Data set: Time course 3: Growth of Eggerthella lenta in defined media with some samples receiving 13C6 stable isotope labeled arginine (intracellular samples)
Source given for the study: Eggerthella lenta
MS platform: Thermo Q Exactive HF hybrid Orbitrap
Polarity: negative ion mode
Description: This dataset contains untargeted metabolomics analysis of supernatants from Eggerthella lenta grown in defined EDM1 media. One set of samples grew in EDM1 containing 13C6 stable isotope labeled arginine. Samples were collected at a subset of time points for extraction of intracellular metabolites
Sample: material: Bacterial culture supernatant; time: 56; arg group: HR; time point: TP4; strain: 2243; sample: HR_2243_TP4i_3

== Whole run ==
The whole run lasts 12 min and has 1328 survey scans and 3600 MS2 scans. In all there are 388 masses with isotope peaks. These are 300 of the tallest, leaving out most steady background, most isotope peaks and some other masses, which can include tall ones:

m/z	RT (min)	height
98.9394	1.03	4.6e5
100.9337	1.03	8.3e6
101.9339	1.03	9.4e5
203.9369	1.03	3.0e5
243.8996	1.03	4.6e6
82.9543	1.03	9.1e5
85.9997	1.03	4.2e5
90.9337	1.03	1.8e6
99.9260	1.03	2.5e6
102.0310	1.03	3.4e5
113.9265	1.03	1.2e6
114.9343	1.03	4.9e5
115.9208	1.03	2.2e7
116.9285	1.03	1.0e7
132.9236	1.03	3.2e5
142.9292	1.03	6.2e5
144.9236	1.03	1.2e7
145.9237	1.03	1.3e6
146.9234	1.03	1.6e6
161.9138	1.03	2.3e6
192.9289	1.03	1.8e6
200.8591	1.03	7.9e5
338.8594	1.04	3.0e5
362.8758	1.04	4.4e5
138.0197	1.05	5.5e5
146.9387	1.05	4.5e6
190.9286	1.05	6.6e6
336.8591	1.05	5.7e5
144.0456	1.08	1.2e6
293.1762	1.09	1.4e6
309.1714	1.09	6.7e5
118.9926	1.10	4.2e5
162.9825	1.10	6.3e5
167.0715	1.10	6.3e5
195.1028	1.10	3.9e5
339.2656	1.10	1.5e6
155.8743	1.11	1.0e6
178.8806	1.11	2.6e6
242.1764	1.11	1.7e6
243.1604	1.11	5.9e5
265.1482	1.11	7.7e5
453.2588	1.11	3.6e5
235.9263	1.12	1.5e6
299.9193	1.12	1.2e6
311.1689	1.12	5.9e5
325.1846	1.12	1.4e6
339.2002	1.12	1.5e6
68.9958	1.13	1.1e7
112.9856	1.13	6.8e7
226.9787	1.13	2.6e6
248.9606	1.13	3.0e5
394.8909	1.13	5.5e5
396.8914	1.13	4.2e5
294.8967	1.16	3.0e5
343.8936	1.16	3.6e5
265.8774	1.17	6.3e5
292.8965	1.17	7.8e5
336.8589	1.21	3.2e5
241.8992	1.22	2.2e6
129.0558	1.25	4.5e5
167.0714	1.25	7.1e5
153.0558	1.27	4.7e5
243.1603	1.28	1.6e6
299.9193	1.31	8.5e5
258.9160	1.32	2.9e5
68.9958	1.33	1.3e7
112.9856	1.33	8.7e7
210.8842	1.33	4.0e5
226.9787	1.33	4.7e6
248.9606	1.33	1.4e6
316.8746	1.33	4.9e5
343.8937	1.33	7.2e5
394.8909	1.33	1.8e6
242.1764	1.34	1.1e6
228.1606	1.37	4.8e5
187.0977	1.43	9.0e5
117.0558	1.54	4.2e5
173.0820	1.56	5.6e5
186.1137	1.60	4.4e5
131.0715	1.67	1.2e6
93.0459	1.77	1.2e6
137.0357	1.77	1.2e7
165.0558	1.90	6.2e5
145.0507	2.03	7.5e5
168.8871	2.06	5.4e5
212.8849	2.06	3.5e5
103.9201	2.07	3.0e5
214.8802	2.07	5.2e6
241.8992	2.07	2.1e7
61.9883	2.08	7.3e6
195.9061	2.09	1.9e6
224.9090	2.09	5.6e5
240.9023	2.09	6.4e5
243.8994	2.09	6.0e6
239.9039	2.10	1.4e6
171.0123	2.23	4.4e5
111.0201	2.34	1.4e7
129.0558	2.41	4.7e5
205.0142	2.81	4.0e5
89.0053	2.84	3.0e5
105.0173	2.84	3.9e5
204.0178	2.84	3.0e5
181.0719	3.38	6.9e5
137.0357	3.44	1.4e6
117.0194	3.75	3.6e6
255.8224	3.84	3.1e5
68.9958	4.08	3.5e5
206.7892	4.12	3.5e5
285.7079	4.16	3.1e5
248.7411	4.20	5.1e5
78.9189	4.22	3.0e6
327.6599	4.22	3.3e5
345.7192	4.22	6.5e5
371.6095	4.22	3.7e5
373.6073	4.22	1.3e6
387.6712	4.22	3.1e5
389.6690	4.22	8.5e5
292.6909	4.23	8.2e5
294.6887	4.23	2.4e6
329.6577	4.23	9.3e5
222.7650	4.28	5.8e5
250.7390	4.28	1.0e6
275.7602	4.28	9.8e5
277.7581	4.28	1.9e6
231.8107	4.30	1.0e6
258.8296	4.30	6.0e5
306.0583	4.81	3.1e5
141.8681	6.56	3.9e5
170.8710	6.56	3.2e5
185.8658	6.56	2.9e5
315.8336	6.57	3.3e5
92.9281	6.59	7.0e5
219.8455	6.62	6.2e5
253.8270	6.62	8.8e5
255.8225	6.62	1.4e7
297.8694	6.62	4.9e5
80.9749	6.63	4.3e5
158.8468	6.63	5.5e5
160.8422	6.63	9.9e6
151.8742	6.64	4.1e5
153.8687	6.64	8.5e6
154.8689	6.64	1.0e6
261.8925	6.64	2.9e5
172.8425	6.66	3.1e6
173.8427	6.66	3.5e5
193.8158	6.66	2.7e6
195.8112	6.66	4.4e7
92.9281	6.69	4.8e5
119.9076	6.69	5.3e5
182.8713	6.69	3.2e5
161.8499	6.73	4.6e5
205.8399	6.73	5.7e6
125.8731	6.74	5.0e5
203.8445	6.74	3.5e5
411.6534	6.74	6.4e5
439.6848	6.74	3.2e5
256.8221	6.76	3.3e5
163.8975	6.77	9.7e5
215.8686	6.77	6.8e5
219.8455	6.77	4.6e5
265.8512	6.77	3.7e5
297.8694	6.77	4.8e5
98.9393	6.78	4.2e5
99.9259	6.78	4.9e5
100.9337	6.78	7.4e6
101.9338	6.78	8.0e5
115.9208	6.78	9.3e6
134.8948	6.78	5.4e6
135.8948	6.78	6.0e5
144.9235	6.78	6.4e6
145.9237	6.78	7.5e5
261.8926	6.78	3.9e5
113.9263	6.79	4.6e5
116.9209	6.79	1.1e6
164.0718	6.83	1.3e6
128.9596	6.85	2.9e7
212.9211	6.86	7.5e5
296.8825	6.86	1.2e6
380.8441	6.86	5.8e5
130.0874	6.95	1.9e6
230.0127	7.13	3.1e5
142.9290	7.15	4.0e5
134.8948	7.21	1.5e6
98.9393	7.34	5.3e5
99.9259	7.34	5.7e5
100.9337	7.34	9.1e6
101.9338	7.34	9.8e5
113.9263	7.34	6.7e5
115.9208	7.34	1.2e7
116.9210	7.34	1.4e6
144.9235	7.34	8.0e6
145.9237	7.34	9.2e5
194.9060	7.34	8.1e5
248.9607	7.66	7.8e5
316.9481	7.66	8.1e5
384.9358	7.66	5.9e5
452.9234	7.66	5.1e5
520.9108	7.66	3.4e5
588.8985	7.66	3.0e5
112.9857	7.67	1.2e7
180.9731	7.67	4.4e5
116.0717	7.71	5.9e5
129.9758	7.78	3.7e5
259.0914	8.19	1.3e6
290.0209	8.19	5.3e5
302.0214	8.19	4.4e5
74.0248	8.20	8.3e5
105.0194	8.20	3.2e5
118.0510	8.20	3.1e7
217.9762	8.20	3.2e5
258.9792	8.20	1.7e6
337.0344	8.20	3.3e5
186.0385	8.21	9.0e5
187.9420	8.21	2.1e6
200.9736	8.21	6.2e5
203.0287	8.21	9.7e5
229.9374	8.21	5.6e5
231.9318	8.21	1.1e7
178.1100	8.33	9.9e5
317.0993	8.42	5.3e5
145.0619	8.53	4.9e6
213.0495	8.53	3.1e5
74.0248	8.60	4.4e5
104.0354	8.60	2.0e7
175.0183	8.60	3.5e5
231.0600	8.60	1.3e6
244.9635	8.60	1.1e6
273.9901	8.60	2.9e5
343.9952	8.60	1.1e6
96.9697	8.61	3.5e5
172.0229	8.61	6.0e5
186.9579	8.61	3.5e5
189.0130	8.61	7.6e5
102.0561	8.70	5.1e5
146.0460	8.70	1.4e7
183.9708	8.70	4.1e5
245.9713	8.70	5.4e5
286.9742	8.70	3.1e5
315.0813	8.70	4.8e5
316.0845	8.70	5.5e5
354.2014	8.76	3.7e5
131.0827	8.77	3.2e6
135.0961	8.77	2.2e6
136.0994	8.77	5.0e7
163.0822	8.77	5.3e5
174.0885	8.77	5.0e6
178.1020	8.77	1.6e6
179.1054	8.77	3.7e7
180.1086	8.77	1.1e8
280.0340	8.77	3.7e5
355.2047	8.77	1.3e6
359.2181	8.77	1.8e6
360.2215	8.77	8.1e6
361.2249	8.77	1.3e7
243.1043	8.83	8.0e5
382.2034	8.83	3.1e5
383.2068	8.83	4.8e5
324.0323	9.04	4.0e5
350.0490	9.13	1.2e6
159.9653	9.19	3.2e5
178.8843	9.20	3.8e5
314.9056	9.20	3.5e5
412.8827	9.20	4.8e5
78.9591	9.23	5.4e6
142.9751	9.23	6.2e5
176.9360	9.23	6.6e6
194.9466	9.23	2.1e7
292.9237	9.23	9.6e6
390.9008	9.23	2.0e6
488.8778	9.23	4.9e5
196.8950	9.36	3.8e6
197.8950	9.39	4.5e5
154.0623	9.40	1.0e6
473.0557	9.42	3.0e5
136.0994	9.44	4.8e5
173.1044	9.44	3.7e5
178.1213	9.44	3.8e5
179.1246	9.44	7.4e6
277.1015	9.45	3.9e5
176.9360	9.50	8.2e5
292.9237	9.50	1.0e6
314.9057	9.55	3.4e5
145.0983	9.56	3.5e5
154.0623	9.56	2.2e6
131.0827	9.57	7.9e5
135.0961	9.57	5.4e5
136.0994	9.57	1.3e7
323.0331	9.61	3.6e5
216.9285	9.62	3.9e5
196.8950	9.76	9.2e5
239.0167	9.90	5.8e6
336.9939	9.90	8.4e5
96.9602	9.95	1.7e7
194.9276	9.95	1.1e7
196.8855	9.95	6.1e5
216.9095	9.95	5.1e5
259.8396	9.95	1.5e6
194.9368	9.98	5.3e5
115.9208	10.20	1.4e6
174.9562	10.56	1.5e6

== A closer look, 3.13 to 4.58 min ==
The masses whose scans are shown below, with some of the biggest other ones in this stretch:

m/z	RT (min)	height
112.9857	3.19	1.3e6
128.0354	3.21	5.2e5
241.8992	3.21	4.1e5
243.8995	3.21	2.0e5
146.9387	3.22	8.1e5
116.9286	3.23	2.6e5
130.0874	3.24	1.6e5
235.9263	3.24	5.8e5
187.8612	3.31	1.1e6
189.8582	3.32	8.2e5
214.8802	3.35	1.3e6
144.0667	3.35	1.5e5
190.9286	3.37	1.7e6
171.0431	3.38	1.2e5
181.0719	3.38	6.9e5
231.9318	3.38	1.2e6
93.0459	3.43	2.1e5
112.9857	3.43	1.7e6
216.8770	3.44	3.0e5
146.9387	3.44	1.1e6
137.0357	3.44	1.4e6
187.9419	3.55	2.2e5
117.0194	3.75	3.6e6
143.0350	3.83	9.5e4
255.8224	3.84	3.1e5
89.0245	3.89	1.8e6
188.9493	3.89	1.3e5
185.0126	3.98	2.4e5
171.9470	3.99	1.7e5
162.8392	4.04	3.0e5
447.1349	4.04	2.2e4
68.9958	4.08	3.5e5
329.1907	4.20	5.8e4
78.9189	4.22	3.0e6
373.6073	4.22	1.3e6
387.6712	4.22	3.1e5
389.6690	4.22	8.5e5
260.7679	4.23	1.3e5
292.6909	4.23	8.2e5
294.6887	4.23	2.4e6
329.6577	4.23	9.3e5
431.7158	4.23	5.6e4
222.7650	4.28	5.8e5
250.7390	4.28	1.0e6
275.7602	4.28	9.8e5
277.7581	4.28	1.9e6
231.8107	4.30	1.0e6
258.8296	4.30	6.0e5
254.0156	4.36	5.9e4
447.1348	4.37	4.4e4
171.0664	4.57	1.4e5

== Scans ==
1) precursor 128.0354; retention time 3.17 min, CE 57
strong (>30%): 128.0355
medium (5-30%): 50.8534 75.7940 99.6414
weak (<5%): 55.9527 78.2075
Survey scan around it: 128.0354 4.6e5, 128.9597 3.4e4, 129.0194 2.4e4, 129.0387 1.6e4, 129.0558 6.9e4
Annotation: Ion formula C5H6NO3-; adduct and structure open. A better scan would help confirm this.

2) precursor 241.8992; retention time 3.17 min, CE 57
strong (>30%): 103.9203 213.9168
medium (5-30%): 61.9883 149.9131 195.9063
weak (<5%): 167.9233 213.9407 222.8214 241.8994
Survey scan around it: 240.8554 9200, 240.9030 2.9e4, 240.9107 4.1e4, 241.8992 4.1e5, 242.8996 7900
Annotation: Likely inorganic or metal-containing ion.

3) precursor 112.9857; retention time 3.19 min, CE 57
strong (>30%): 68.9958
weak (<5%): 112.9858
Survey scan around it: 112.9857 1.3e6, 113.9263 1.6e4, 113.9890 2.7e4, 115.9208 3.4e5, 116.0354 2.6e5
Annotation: [M-H]- of C2HF3O2, probably Trifluoroacetic acid, O=C(O)C(F)(F)F. A better scan would help confirm this.
Possible structures for C2HF3O2 [M-H]- (probability):
Trifluoroacetic acid, O=C(O)C(F)(F)F: 0.76
none of these: 0.24
Assigned peaks:
68.9958 CF3-
112.9858 C2F3O2- precursor

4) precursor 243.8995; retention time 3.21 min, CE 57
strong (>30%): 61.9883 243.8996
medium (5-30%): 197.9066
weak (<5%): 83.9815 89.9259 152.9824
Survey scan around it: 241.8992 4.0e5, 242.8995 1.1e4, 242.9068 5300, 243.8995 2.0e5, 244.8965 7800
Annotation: Likely inorganic or metal-containing ion. A better scan would help confirm this.

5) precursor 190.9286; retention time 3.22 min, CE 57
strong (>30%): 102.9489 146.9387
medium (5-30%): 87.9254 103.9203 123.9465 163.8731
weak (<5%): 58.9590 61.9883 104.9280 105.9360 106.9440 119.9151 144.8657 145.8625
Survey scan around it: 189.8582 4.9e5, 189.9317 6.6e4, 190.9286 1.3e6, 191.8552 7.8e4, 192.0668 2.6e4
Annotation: Likely inorganic or metal-containing ion.

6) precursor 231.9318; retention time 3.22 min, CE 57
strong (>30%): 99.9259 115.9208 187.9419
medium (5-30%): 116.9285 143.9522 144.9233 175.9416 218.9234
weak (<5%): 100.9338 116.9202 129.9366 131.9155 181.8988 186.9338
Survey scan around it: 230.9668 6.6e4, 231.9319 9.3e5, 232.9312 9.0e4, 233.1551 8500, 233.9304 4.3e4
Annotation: Likely inorganic or metal-containing ion.

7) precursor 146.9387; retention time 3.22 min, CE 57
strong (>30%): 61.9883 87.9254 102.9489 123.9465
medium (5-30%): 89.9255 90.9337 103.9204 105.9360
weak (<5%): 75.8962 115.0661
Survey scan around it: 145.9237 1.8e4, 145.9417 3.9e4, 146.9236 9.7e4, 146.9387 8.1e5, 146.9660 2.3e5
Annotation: Likely inorganic or metal-containing ion.

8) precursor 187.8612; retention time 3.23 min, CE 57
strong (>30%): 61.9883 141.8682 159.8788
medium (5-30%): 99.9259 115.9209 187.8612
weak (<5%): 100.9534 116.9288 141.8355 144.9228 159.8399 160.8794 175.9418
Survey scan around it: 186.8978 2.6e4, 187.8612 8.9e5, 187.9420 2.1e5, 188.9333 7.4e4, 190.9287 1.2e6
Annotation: Likely inorganic or metal-containing ion.

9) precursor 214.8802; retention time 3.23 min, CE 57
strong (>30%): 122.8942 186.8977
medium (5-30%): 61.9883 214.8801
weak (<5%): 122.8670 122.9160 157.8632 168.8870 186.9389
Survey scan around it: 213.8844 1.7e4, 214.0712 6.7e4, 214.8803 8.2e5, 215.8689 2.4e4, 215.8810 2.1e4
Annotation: Likely inorganic or metal-containing ion.

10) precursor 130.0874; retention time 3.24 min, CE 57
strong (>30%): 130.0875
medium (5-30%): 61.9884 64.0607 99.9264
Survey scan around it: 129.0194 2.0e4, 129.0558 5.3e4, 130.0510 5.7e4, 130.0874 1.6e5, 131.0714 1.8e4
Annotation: Ion formula C6H12NO2-; adduct and structure open.

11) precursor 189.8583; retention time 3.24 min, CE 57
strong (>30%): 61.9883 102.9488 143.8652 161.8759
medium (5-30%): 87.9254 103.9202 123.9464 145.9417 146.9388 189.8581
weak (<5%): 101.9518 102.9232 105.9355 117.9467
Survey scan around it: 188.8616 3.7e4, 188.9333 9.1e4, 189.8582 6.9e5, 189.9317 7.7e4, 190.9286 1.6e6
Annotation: Likely inorganic or metal-containing ion.

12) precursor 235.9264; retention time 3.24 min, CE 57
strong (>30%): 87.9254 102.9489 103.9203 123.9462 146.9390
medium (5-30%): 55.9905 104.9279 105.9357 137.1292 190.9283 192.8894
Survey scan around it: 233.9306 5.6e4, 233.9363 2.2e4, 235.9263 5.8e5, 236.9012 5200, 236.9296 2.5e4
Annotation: Likely inorganic or metal-containing ion.

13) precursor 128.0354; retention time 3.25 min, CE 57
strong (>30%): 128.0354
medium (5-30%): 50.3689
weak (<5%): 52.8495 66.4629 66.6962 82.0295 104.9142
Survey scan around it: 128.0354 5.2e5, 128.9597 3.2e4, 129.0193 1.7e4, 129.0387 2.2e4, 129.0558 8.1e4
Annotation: Ion formula C5H6NO3-; adduct and structure open. A better scan would help confirm this.

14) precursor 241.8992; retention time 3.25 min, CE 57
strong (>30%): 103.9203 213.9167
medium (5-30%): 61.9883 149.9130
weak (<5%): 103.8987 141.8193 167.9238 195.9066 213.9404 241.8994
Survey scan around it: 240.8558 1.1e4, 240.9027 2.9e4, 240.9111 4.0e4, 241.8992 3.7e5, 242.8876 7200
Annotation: Likely inorganic or metal-containing ion.

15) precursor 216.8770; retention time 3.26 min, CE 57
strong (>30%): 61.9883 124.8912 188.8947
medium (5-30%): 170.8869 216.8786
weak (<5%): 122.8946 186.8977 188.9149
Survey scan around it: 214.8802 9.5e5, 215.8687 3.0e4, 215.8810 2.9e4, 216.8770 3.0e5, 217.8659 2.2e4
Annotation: Likely inorganic or metal-containing ion.

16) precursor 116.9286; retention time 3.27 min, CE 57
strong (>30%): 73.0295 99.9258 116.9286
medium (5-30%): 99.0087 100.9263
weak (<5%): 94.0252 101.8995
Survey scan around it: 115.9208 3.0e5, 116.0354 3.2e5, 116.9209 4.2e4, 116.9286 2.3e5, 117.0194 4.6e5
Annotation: No confident match or formula. The spectrum may be mixed.

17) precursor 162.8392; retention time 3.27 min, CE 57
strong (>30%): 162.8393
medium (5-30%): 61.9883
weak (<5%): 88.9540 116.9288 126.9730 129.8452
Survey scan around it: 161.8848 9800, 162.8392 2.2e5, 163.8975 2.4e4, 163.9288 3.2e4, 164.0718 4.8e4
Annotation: Likely inorganic or metal-containing ion.

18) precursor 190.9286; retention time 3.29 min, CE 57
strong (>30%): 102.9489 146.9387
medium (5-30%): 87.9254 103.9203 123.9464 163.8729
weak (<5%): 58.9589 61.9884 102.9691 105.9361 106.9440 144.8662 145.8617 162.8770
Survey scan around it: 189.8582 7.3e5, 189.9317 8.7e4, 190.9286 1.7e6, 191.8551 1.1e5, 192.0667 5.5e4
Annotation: Likely inorganic or metal-containing ion.

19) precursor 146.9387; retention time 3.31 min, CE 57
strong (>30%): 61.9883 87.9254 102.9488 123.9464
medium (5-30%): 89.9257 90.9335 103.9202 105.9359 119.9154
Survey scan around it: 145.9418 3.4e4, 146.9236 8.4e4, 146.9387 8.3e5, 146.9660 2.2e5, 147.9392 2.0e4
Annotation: Likely inorganic or metal-containing ion.

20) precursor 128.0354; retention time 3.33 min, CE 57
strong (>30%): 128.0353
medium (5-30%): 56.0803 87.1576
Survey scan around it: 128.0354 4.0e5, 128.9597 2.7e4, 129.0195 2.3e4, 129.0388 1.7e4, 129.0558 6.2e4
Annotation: Tentative composition C5H6NO3-. A better scan would help confirm this.

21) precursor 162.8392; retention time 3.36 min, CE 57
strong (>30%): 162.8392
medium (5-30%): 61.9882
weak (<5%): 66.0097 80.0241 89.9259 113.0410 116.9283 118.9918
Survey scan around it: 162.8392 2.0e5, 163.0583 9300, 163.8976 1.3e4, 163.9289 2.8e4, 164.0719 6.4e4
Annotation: Likely inorganic or metal-containing ion. A better scan would help confirm this.

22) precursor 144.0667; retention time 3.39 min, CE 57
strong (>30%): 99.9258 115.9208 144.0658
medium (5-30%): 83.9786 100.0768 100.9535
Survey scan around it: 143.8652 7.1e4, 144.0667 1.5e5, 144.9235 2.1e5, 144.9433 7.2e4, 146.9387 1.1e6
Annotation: Tentative composition C6H10NO3-. A better scan would help confirm this.

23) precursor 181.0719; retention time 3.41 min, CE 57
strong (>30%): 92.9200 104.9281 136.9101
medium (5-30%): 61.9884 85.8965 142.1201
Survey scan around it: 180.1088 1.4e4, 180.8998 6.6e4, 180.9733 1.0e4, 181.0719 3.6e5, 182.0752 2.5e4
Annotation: Tentative composition C6H13O6-. Some main peaks are unassigned, so the spectrum may be mixed.

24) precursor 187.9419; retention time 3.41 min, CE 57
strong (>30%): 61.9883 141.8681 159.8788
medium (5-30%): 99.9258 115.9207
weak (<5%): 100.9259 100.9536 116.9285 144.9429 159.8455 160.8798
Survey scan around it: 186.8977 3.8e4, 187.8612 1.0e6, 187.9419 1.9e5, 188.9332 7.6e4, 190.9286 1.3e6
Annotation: Likely inorganic or metal-containing ion. The spectrum may be mixed.

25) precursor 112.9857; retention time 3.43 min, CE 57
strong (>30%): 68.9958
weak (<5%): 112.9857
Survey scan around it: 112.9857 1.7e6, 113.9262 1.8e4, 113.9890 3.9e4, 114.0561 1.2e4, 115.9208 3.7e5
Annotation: Tentatively Trifluoroacetic acid, O=C(O)C(F)(F)F (C2HF3O2, [M-H]-). A better scan would help confirm this.
Possible structures for C2HF3O2 [M-H]- (probability):
Trifluoroacetic acid, O=C(O)C(F)(F)F: 0.65
2,2-difluoro-2-hydroxyacetyl fluoride, O=C(F)C(O)(F)F: 0.03
none of these: 0.32
Assigned peaks:
68.9958 CF3-
112.9857 C2F3O2- precursor

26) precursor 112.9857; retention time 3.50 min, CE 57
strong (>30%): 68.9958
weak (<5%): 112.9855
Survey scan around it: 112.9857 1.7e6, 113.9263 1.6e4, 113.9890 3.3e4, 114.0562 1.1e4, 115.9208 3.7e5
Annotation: Tentatively Trifluoroacetic acid, O=C(O)C(F)(F)F (C2HF3O2, [M-H]-). A better scan would help confirm this.
Possible structures for C2HF3O2 [M-H]- (probability):
Trifluoroacetic acid, O=C(O)C(F)(F)F: 0.65
2,2-difluoro-2-hydroxyacetyl fluoride, O=C(F)C(O)(F)F: 0.03
none of these: 0.32
Assigned peaks:
68.9958 CF3-
112.9855 C2F3O2- precursor

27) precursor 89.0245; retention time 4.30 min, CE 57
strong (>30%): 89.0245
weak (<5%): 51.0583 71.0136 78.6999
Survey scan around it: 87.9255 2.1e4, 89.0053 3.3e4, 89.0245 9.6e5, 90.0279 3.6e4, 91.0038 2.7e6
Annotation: C3H5O3-; most likely C3H6O3 as [M-H]-. No structure assigned.

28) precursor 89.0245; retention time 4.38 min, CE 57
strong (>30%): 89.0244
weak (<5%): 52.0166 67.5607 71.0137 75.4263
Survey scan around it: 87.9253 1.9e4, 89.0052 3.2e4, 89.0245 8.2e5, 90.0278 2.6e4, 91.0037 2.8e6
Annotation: C3H5O3-; most likely C3H6O3 as [M-H]-. No structure assigned.

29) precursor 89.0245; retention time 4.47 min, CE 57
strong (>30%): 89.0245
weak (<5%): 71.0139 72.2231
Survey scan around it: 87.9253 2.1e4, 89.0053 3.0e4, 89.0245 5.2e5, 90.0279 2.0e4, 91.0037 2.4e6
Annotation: Tentatively Lactic acid, CC(O)C(=O)O (C3H6O3, [M-H]-). A better scan would help confirm this.
Possible structures for C3H6O3 [M-H]- (probability):
Lactic acid, CC(O)C(=O)O: 0.59
Dihydroxyacetone, O=C(CO)CO: 0.20
none of these: 0.21
Assigned peaks:
71.0139 C3H3O2-
89.0245 C3H5O3- precursor

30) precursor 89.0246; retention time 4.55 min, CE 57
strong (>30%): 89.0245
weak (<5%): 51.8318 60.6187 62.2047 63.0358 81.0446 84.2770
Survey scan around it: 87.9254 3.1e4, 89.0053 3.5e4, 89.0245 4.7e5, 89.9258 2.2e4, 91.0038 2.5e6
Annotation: Ion formula C3H5O3-; adduct and structure open. A better scan would help confirm this.

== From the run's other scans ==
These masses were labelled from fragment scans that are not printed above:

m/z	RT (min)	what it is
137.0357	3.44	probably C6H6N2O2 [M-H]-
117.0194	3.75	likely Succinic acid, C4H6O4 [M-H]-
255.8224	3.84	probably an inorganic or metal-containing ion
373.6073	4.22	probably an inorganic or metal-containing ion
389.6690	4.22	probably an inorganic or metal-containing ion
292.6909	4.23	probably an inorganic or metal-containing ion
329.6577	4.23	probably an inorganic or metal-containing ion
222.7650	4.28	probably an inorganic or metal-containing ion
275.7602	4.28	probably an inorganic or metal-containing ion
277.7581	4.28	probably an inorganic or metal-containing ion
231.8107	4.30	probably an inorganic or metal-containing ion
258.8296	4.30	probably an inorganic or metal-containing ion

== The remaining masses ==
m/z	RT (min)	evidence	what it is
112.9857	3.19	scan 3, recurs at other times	likely Trifluoroacetic acid, C2HF3O2 [M-H]-, usually a lab contaminant (perhaps background, or a peak's tail)
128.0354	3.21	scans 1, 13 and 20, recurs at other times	probably C5H6NO3- (perhaps background, or a peak's tail)
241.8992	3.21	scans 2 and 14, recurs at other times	probably an inorganic or metal-containing ion (perhaps background, or a peak's tail)
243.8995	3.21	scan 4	probably an inorganic or metal-containing ion
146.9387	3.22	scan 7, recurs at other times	probably an inorganic or metal-containing ion (perhaps background, or a peak's tail)
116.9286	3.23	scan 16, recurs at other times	no label (perhaps background, or a peak's tail)
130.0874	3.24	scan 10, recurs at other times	probably C6H12NO2- (perhaps background, or a peak's tail)
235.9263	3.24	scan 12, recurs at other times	probably an inorganic or metal-containing ion (perhaps background, or a peak's tail)
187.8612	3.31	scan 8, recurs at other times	probably an inorganic or metal-containing ion (perhaps background, or a peak's tail)
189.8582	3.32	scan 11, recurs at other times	probably an inorganic or metal-containing ion (perhaps background, or a peak's tail)
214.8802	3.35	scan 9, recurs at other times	probably an inorganic or metal-containing ion (perhaps background, or a peak's tail)
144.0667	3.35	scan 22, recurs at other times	tentatively C6H10NO3- (perhaps background, or a peak's tail)
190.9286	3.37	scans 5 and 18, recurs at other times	probably an inorganic or metal-containing ion (perhaps background, or a peak's tail)
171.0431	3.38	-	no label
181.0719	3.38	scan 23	tentatively C6H13O6- (the spectrum may be mixed)
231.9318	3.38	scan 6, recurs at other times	probably an inorganic or metal-containing ion (perhaps background, or a peak's tail)
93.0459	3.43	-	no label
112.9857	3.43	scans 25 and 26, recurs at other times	tentatively Trifluoroacetic acid, C2HF3O2 [M-H]-, usually a lab contaminant (perhaps background, or a peak's tail)
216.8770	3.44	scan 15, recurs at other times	probably an inorganic or metal-containing ion (perhaps background, or a peak's tail)
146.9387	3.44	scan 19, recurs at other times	probably an inorganic or metal-containing ion (perhaps background, or a peak's tail)
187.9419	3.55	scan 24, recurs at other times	probably an inorganic or metal-containing ion (perhaps background, or a peak's tail)
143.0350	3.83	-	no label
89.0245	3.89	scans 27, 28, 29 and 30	tentatively Lactic acid, C3H6O3 [M-H]-
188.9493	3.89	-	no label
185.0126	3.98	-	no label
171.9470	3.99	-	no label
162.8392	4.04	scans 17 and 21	probably an inorganic or metal-containing ion
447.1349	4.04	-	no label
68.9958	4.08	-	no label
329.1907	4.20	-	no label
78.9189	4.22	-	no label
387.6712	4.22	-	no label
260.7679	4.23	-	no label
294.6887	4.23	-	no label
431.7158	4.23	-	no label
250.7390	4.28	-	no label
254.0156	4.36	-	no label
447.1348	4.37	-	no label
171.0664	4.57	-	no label